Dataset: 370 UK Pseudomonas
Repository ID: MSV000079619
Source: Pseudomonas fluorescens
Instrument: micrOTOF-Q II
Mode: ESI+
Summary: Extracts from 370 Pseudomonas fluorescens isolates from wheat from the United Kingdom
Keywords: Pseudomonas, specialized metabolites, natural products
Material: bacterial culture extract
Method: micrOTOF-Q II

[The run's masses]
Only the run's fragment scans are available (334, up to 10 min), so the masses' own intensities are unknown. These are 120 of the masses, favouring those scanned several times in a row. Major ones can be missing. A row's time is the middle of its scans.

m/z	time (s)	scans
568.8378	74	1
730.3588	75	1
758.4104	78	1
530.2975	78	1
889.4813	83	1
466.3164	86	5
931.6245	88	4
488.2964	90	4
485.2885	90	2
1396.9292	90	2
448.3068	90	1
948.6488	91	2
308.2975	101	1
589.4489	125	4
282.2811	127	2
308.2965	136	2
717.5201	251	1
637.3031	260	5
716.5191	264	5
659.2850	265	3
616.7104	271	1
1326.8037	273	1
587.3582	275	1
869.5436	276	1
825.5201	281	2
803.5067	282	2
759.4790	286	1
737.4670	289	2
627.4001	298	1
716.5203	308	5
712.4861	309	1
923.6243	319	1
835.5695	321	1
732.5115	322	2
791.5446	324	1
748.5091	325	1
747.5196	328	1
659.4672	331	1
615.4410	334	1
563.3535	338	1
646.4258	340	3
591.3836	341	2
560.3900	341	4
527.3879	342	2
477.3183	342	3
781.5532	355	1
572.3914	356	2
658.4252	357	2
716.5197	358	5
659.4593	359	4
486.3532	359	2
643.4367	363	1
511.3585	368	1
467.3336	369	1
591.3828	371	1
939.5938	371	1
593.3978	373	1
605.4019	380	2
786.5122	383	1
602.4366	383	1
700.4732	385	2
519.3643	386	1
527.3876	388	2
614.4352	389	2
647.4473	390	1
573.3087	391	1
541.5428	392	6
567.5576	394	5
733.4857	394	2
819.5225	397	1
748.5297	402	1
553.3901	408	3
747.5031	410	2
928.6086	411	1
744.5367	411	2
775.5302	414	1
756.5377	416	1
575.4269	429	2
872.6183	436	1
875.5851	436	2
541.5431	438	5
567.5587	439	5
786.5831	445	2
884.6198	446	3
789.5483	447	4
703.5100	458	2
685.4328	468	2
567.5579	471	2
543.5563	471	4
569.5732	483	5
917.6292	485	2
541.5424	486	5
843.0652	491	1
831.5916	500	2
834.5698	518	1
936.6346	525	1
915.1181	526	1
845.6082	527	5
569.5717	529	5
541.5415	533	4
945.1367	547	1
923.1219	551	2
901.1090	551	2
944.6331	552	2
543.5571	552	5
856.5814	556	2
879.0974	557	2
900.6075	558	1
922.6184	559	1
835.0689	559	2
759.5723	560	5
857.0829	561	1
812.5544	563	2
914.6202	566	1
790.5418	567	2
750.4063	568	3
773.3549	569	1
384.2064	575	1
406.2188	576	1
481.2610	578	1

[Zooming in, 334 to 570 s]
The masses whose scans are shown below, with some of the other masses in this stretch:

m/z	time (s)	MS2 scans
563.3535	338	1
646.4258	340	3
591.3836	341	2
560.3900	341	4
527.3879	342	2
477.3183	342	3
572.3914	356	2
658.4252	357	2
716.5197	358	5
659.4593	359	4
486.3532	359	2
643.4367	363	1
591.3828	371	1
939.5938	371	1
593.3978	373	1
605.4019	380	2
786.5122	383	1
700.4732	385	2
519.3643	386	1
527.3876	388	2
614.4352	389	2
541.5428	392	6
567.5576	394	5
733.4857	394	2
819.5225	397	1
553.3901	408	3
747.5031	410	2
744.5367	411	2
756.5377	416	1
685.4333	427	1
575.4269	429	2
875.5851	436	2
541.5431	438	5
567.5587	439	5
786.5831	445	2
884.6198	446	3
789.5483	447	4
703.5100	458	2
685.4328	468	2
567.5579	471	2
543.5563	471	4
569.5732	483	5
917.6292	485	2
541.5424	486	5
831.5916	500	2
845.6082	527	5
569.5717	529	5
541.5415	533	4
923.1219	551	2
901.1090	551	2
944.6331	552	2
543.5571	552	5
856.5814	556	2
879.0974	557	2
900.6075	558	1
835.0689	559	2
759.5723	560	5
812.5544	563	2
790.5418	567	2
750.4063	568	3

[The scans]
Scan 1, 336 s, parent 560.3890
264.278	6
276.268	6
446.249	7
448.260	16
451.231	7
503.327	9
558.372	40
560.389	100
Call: Ranked ion formulas (unconfirmed): C33H55NO4P+ 0.14.

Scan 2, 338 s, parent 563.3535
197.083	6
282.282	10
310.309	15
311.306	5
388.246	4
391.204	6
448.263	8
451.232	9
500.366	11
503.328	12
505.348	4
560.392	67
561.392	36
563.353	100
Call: Best ion formula, uncertain: C30H52NaO8+.

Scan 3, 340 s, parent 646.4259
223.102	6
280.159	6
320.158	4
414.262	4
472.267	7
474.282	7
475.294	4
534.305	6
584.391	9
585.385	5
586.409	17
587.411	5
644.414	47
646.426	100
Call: Best ion formula, uncertain: C35H61NNaO8+. This scan alone may not settle the call.

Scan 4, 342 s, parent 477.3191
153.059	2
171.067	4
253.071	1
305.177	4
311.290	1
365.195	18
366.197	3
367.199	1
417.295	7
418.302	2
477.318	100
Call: Best ion formula, uncertain: C26H46NaO6+. Estimated probability 0.62.
Peak assignments:
  171.067 C8H11O4+
  365.195 C18H30NaO6+ (loss of C8H16)
  417.295 C24H42NaO4+ (loss of C2H4O2)
  477.318 precursor

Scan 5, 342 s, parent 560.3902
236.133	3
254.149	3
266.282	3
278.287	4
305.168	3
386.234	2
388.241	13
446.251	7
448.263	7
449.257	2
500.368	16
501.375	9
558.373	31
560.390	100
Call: Best ion formula, uncertain: C31H55NNaO6+. This scan alone may not settle the call.

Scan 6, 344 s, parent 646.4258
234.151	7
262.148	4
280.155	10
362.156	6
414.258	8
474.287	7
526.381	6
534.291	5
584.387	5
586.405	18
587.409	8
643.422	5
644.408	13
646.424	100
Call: C35H61NNaO8+; most likely C35H61NO8 as [M+Na]+. No structure assigned. Estimated probability 0.76.
Peak assignments:
  234.151 C14H20NO2+
  362.156 C17H25NNaO6+
  474.287 C25H41NNaO6+ (loss of C10H20O2)
  526.381 C31H53NNaO4+ (loss of C4H8O4)
  584.387 C33H55NNaO6+ (loss of C2H6O2)
  586.405 C33H57NNaO6+ (loss of C2H4O2)
  646.424 precursor

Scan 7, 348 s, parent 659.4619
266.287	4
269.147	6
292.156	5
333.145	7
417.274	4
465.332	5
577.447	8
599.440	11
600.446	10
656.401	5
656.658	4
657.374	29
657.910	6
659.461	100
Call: C36H64N2NaO7+; most likely C36H64N2O7 as [M+Na]+. No structure assigned. This scan alone may not settle the call. Estimated probability 0.81.
Peak assignments:
  266.287 C18H36N+
  292.156 C16H22NO4+
  599.440 C34H60N2NaO5+ (loss of C2H4O2)
  659.461 precursor

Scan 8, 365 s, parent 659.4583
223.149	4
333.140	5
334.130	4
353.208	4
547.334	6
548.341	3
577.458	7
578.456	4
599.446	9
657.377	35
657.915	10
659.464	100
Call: Best ion formula, uncertain: C36H64N2NaO7+. This scan alone may not settle the call.

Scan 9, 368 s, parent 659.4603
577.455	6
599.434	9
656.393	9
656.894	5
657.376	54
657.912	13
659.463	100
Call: Best ion formula, uncertain: C36H64N2NaO7+. This scan alone may not settle the call.

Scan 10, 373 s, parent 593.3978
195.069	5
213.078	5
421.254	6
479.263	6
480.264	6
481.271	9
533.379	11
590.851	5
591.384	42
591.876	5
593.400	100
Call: Best ion formula, uncertain: C32H58NaO8+. This scan alone may not settle the call.

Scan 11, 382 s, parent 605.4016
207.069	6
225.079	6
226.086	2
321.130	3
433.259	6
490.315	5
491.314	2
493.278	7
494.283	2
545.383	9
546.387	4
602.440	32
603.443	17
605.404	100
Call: Best ion formula, uncertain: C33H58NaO8+.

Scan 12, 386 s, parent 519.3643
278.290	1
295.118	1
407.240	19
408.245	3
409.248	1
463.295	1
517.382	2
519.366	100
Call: C29H52NaO6+; most likely C29H52O6 as [M+Na]+. No structure assigned. Estimated probability 0.82.
Peak assignments:
  295.118 C13H20NaO6+
  407.240 C21H36NaO6+ (loss of C8H16)
  519.366 precursor

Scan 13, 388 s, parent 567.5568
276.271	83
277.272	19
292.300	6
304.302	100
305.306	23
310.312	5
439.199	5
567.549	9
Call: Ranked ion formulas (unconfirmed): C39H71N2+ 0.16.

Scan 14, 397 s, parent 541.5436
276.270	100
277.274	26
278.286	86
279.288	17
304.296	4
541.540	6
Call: Ranked ion formulas (unconfirmed): C37H69N2+ 0.33.

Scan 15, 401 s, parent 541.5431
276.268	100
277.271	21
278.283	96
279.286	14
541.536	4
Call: Ranked ion formulas (unconfirmed): C37H69N2+ 0.25.

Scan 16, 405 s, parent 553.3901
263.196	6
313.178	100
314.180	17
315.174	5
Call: C30H58NaO5S+; most likely C30H58O5S as [M+Na]+. No structure assigned. Estimated probability 0.71.
Peak assignments:
  263.196 C15H28NaO2+
  313.178 C15H30NaO3S+
Candidates for C30H58O5S [M+Na]+, with the chance of each:
  Didodecyl 3,3'-sulphinylbispropionate, CCCCCCCCCCCCOC(=O)CC[S+]([O-])CCC(=O)OCCCCCCCCCCCC, p=37%
  none of these, p=63%

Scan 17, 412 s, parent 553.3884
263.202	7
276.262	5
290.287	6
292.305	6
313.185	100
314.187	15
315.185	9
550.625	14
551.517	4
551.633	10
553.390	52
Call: Best ion formula, uncertain: C30H58NaO5S+. Estimated probability 0.71.
Peak assignments:
  313.185 C17H29O3S+
  553.390 precursor
Candidates for C30H58O5S [M+Na]+, with the chance of each:
  Didodecyl 3,3'-sulphinylbispropionate, CCCCCCCCCCCCOC(=O)CC[S+]([O-])CCC(=O)OCCCCCCCCCCCC, p=37%
  none of these, p=63%

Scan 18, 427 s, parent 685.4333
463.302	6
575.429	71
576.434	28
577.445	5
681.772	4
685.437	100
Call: Ranked ion formulas (unconfirmed): C40H61O9+ 0.09.

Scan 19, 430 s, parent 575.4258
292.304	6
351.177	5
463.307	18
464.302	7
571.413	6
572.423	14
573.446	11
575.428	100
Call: Best ion formula, uncertain: C33H60NaO6+. This scan alone may not settle the call.

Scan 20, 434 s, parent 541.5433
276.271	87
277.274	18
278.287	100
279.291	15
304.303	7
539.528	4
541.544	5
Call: Ranked ion formulas (unconfirmed): C37H69N2+ 0.23.

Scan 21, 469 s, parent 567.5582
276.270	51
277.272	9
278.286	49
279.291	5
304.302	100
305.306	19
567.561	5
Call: Ranked ion formulas (unconfirmed): C39H71N2+ 0.17.

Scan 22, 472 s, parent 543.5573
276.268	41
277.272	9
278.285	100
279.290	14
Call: Ranked ion formulas (unconfirmed): C37H71N2+ 0.19.

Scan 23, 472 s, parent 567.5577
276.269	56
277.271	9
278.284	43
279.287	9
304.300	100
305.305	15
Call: Ranked ion formulas (unconfirmed): C39H71N2+ 0.15.

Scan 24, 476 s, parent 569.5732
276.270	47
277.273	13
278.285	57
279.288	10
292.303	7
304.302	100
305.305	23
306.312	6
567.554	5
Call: Ranked ion formulas (unconfirmed): C39H73N2+ 0.18.

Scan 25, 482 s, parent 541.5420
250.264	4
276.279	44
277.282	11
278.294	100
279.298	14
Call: Ranked ion formulas (unconfirmed): C37H69N2+ 0.11.

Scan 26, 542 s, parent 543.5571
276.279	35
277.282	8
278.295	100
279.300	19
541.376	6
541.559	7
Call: Ranked ion formulas (unconfirmed): C38H71O+ 0.15.

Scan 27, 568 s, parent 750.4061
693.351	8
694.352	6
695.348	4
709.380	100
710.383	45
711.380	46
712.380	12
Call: Ranked ion formulas (unconfirmed): C46H56NO8+ 0.11.

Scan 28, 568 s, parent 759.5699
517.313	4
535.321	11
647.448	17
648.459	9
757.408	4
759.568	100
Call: Ranked ion formulas (unconfirmed): C53H75O3+ 0.10.

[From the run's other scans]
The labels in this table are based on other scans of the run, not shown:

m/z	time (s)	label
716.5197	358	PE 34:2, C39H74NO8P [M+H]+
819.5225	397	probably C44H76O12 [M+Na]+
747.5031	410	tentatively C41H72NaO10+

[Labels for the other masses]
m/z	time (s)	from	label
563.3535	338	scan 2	tentatively C30H52NaO8+
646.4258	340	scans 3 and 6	probably C35H61NO8 [M+Na]+
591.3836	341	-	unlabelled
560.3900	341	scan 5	tentatively C31H55NNaO6+
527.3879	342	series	probably an ethoxylated polymer, one of a series 44.026 Da apart in neutral mass
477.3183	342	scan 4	tentatively C26H46NaO6+
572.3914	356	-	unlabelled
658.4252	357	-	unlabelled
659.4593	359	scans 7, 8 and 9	probably C36H64N2O7 [M+Na]+
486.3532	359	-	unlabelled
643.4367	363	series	probably an ethoxylated polymer, one of a series 44.026 Da apart in neutral mass
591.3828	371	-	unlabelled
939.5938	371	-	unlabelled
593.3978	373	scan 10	tentatively C32H58NaO8+
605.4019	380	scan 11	tentatively C33H58NaO8+
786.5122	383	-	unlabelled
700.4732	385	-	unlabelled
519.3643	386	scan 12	probably C29H52O6 [M+Na]+
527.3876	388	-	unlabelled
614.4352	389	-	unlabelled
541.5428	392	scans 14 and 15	unlabelled
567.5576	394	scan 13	unlabelled
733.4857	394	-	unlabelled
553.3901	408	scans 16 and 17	probably C30H58O5S [M+Na]+
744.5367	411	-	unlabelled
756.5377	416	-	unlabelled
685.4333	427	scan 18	unlabelled
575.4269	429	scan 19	tentatively C33H60NaO6+
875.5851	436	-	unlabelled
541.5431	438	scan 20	unlabelled
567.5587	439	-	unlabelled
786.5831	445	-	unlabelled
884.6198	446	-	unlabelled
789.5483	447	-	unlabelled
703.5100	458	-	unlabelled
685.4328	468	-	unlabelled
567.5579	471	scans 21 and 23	unlabelled
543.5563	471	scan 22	unlabelled
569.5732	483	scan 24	unlabelled
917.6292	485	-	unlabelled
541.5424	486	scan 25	unlabelled
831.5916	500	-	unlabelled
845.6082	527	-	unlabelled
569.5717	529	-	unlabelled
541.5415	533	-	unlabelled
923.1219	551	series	probably an ethoxylated polymer, one of a series 44.026 Da apart in neutral mass
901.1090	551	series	probably an ethoxylated polymer, one of a series 44.026 Da apart in neutral mass
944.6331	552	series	probably an ethoxylated polymer, one of a series 44.026 Da apart in neutral mass
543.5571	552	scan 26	unlabelled
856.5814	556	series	probably an ethoxylated polymer, one of a series 44.026 Da apart in neutral mass
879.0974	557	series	probably an ethoxylated polymer, one of a series 44.026 Da apart in neutral mass
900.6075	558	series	probably an ethoxylated polymer, one of a series 44.026 Da apart in neutral mass
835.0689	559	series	probably an ethoxylated polymer, one of a series 44.026 Da apart in neutral mass
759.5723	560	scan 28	unlabelled
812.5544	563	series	probably an ethoxylated polymer, one of a series 44.026 Da apart in neutral mass
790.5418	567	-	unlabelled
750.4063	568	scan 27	unlabelled